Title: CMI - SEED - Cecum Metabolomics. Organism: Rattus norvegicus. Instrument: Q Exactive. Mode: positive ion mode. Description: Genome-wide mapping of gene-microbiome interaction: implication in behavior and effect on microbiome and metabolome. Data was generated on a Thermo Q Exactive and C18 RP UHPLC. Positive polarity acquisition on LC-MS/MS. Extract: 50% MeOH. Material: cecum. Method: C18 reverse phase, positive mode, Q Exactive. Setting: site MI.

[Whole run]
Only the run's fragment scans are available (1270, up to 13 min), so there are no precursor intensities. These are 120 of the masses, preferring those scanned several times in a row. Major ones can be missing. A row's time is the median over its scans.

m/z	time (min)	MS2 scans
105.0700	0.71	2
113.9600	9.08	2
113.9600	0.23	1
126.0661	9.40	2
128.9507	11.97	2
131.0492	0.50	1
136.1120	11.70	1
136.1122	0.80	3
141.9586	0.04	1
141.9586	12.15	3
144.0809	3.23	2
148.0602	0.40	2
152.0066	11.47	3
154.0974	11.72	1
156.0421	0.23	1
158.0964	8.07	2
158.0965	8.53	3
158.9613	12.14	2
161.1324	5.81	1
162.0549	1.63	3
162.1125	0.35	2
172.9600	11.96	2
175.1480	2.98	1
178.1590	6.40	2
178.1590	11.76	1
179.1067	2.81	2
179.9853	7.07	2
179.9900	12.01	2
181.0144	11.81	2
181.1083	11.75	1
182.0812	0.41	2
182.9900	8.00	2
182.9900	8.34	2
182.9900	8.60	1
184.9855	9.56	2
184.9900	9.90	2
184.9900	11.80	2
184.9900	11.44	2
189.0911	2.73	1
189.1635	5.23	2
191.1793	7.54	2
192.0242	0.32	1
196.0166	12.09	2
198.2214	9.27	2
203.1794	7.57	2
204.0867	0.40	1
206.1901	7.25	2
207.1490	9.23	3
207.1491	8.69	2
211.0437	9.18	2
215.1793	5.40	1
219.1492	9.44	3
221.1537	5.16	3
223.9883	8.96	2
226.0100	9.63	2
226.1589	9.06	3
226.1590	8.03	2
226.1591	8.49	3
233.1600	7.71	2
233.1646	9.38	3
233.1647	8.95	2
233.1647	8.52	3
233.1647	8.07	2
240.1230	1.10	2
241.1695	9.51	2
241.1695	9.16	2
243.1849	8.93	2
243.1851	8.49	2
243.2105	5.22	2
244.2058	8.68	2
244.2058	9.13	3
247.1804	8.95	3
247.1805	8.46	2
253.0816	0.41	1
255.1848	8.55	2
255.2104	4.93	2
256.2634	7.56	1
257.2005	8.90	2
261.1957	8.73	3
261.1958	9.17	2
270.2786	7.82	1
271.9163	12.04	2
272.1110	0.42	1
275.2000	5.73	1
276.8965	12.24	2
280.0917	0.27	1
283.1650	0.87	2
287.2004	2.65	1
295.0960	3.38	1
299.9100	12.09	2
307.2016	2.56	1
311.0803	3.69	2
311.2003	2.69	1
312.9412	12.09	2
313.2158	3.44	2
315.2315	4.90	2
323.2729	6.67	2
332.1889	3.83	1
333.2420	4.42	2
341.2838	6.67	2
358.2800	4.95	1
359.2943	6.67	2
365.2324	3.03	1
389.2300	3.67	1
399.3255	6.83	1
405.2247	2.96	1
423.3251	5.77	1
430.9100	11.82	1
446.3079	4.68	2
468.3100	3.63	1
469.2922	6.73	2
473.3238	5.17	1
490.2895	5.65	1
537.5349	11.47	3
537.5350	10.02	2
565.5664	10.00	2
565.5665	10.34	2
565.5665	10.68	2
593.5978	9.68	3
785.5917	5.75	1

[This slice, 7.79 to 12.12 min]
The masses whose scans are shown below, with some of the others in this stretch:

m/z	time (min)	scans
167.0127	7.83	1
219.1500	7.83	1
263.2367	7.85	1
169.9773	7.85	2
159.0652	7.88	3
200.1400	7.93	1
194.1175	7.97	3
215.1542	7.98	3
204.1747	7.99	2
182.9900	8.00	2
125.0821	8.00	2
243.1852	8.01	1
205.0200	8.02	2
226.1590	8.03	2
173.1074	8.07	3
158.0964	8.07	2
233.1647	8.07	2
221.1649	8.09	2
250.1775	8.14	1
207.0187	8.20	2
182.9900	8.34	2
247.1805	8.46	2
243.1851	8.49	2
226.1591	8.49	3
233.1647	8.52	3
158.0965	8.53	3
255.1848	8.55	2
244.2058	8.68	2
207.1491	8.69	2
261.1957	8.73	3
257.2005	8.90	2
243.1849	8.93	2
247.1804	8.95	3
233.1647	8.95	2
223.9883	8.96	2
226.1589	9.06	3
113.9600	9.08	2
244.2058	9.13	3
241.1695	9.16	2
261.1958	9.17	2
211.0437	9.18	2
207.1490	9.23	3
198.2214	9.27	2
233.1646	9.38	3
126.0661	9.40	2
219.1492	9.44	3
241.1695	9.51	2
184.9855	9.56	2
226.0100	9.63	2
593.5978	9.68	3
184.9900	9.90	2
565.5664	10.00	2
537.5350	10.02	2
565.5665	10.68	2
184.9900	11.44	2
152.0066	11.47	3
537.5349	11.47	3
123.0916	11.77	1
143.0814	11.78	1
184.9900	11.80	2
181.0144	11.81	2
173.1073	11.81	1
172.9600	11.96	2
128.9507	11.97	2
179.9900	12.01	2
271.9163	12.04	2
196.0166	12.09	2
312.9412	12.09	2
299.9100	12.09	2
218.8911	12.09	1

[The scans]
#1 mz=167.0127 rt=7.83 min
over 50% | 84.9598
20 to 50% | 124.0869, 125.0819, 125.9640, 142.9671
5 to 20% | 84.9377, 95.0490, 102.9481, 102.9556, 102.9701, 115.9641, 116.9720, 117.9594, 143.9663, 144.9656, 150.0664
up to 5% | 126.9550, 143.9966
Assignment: Likely inorganic or metal-containing ion. This scan alone may not settle the call. (p = 0.78)

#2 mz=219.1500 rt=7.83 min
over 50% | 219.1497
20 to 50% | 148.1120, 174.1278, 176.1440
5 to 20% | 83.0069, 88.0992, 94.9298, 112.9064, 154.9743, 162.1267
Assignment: C13H19N2O+; most likely C13H18N2O as [M+H]+. No structure assigned. (p = 0.96).
Assigned peaks:
  m/z 148.1120 C10H14N+
  m/z 162.1267 C11H16N+
  m/z 174.1278 C12H16N+
  m/z 176.1440 C12H18N+
  m/z 219.1497 precursor

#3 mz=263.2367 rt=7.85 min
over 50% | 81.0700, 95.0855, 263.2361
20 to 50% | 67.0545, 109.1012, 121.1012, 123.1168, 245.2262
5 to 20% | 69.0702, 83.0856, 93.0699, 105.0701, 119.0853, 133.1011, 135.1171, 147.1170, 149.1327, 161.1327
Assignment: The ion is C18H31O+. (p = 1.00).
Assigned peaks:
  m/z 67.0545 C5H7+
  m/z 69.0702 C5H9+
  m/z 81.0700 C6H9+
  m/z 83.0856 C6H11+
  m/z 93.0699 C7H9+
  m/z 95.0855 C7H11+
  m/z 105.0701 C8H9+
  m/z 109.1012 C8H13+
  m/z 119.0853 C9H11+
  m/z 121.1012 C9H13+
  m/z 123.1168 C9H15+
  m/z 133.1011 C10H13+
  m/z 135.1171 C10H15+
  m/z 147.1170 C11H15+
  m/z 149.1327 C11H17+
  m/z 161.1327 C12H17+
  m/z 245.2262 C18H29+
  m/z 263.2361 precursor

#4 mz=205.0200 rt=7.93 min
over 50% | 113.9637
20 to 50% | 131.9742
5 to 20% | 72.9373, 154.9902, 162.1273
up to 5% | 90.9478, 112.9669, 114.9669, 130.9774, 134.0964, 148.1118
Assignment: Likely inorganic or metal-containing ion. (p = 0.80)

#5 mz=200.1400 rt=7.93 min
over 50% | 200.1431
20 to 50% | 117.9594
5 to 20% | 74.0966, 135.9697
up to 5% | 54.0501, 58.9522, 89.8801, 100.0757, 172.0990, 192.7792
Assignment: Fragments with one fitting formula: 100.0757 C5H10NO+, 74.0966 C4H12N+.

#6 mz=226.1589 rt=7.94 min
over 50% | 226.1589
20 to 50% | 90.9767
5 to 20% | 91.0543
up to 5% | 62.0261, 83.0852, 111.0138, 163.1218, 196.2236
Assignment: Fragments with one fitting formula: 91.0543 C7H7+.

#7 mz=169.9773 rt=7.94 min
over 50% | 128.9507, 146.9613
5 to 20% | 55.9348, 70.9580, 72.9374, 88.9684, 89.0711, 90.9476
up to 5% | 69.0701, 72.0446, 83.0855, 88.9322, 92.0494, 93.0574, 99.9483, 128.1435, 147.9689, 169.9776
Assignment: Likely inorganic or metal-containing ion. (p = 0.80)

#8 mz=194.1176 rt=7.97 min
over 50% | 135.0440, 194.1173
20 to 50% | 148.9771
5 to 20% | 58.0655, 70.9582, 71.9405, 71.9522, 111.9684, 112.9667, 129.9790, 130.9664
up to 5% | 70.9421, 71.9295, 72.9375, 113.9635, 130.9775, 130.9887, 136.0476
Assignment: C11H16NO2+; most likely C11H16NO2 as [M]+. No structure assigned.

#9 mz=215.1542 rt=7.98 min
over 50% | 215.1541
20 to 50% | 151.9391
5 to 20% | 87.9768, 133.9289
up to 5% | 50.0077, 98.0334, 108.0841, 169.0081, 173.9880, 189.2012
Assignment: Likely inorganic or metal-containing ion. (p = 0.80)

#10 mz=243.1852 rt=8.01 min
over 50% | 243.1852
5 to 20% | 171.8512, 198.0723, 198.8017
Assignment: Tentative composition C16H23N2+. This ion alone may not settle the call.

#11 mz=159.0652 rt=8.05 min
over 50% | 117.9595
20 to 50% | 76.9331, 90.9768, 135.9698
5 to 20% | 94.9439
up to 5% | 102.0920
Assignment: Likely inorganic or metal-containing ion. (p = 0.80)

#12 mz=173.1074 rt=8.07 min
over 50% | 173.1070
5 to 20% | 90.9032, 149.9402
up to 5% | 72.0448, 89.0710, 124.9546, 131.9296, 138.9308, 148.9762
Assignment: Likely inorganic or metal-containing ion. (p = 0.80)

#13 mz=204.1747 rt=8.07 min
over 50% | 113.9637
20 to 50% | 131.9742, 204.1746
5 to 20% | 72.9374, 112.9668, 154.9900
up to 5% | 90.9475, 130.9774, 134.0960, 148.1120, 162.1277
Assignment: Tentative composition C14H22N+. This ion alone may not settle the call. Some main peaks are unassigned, so the spectrum may be mixed.

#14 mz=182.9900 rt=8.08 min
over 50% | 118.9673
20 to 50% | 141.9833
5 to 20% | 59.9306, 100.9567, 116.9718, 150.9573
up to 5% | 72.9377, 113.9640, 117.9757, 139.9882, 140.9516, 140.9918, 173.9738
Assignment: Likely inorganic or metal-containing ion. (p = 0.80)

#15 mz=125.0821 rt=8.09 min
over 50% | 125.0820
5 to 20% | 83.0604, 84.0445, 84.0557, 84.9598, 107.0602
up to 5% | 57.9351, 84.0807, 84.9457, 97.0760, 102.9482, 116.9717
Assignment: Tentative composition C5H9N4+.

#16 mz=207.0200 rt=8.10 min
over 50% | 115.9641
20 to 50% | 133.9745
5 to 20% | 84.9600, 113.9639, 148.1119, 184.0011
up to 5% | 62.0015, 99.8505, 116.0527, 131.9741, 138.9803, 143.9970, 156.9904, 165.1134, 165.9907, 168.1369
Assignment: Likely inorganic or metal-containing ion. This scan alone may not settle the call. (p = 0.78)

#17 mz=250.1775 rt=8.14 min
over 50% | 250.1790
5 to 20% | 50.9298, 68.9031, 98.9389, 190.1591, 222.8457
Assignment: Tentative composition C13H25NNaO2+. This ion alone may not settle the call.

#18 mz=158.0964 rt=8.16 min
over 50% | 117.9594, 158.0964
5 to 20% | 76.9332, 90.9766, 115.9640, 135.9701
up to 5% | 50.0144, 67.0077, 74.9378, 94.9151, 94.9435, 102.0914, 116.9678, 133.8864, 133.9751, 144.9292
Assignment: Likely inorganic or metal-containing ion. (p = 0.80)

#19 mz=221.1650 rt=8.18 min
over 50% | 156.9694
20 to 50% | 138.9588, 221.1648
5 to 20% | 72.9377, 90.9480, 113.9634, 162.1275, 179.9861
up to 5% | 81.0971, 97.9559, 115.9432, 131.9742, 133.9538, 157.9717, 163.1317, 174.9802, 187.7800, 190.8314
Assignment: Likely inorganic or metal-containing ion. (p = 0.80)

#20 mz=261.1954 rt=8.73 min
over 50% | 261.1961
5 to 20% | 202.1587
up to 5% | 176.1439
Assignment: Tentative composition C16H25N2O+. (p = 0.74).
Assigned peaks:
  m/z 176.1439 C12H18N+
  m/z 202.1587 C14H20N+
  m/z 261.1961 precursor
Structure candidates for C16H24N2O [M+H]+, most likely first:
  N-[2-(4-benzylpiperidin-1-yl)ethyl]acetamide, CC(=O)NCCN1CCC(Cc2ccccc2)CC1, p=0.10
  other, p=0.90

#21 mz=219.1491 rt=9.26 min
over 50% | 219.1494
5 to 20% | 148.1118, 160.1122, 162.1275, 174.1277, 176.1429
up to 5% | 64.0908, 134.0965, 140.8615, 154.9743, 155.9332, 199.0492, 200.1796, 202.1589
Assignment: C13H19N2O+; most likely C13H18N2O as [M+H]+. No structure assigned. (p = 0.84).
Assigned peaks:
  m/z 134.0965 C9H12N+
  m/z 148.1118 C10H14N+
  m/z 160.1122 C11H14N+
  m/z 162.1275 C11H16N+
  m/z 174.1277 C12H16N+
  m/z 176.1429 C12H18N+
  m/z 219.1494 precursor

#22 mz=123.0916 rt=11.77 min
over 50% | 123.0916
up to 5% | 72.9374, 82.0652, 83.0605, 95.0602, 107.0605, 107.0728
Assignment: The ion is C7H11N2+. (p = 1.00).
Assigned peaks:
  m/z 82.0652 C5H8N+
  m/z 83.0605 C4H7N2+
  m/z 95.0602 C5H7N2+
  m/z 107.0605 C6H7N2+
  m/z 107.0728 C7H9N+•
  m/z 123.0916 precursor

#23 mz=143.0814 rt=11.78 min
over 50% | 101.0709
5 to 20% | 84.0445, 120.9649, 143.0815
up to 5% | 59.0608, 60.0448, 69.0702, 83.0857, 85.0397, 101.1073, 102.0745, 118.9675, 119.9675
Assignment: C6H11N2O2+; most likely C6H10N2O2 as [M+H]+. No structure assigned. (p = 0.94).
Assigned peaks:
  m/z 59.0608 C2H7N2+
  m/z 60.0448 C2H6NO+
  m/z 84.0445 C4H6NO+
  m/z 101.0709 C4H9N2O+
  m/z 143.0815 precursor
Structure candidates for C6H10N2O2 [M+H]+, most likely first:
  N-[(Z)-2-acetamidoethenyl]acetamide, CC(=O)NC=CNC(C)=O, p=0.22
  CC(=O)N=C(C)NC(C)=O (in silico), p=0.09
  other, p=0.69

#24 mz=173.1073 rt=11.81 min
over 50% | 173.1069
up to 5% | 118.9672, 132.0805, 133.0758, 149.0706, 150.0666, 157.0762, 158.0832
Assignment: The ion is C11H13N2+. (p = 1.00).
Assigned peaks:
  m/z 132.0805 C9H10N+
  m/z 133.0758 C8H9N2+
  m/z 157.0762 C10H9N2+
  m/z 158.0832 C10H10N2+•
  m/z 173.1069 precursor

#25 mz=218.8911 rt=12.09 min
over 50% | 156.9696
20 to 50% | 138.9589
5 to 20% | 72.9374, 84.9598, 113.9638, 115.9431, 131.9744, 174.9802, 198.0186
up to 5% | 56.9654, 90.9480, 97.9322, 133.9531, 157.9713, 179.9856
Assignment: Likely inorganic or metal-containing ion. (p = 0.80)

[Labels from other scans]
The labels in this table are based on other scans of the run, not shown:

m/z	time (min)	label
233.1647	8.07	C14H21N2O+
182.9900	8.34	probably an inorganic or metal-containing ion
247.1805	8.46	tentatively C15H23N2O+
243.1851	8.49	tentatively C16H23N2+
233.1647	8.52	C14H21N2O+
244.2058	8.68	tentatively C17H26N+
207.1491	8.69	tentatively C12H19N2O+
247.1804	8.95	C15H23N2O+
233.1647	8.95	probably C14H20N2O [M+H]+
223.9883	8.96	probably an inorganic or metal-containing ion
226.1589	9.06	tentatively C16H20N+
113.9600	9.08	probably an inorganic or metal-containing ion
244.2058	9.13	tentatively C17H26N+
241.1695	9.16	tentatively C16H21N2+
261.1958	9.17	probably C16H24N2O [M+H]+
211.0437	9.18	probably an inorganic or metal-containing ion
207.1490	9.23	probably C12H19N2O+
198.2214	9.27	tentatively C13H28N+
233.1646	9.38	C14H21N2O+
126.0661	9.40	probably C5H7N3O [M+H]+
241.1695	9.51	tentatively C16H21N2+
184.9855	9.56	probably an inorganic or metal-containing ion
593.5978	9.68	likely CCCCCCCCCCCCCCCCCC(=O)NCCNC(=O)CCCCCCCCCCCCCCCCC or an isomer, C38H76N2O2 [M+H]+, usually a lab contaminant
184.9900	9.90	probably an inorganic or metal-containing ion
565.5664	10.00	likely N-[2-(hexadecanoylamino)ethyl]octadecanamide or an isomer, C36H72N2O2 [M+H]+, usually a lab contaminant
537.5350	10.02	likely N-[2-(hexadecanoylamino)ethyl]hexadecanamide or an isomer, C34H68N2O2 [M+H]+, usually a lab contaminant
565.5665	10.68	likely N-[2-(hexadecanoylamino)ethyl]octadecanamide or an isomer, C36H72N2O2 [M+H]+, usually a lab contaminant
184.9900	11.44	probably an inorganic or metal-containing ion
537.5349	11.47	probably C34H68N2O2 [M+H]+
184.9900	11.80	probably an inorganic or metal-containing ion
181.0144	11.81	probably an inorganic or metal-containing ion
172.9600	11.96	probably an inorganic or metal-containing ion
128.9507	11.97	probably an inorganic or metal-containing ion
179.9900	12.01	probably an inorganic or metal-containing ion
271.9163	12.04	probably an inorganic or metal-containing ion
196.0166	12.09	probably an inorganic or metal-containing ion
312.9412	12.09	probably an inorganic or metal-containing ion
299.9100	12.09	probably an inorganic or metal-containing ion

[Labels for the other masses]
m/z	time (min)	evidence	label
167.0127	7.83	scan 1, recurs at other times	probably an inorganic or metal-containing ion (perhaps background, or a peak's tail)
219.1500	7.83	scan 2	probably C13H18N2O [M+H]+
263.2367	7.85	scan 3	C18H31O+
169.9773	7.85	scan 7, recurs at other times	probably an inorganic or metal-containing ion (perhaps background, or a peak's tail)
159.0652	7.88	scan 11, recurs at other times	probably an inorganic or metal-containing ion (perhaps background, or a peak's tail)
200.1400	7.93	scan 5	not assigned
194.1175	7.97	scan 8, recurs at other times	probably C11H16NO2 [M]+ (perhaps background, or a peak's tail)
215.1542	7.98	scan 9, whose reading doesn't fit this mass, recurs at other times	not assigned (perhaps background, or a peak's tail)
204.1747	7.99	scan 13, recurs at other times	tentatively C14H22N+ (the spectrum may be mixed) (perhaps background, or a peak's tail)
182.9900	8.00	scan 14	probably an inorganic or metal-containing ion
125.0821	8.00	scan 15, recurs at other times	tentatively C5H9N4+ (perhaps background, or a peak's tail)
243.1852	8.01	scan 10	tentatively C16H23N2+
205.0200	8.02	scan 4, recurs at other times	probably an inorganic or metal-containing ion (perhaps background, or a peak's tail)
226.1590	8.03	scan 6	not assigned
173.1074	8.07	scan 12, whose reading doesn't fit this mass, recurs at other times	not assigned (perhaps background, or a peak's tail)
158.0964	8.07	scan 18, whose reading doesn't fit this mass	not assigned
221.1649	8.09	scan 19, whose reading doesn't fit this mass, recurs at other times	not assigned (perhaps background, or a peak's tail)
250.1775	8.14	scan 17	tentatively C13H25NNaO2+
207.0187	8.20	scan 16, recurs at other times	probably an inorganic or metal-containing ion (perhaps background, or a peak's tail)
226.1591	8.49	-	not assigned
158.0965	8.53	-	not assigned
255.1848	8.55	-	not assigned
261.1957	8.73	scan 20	tentatively C16H25N2O+
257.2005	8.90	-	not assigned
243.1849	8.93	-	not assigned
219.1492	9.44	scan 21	probably C13H18N2O [M+H]+
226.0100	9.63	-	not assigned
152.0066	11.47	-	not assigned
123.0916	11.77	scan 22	C7H11N2+
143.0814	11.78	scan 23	probably C6H10N2O2 [M+H]+
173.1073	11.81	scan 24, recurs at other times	C11H13N2+ (perhaps background, or a peak's tail)
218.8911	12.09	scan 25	probably an inorganic or metal-containing ion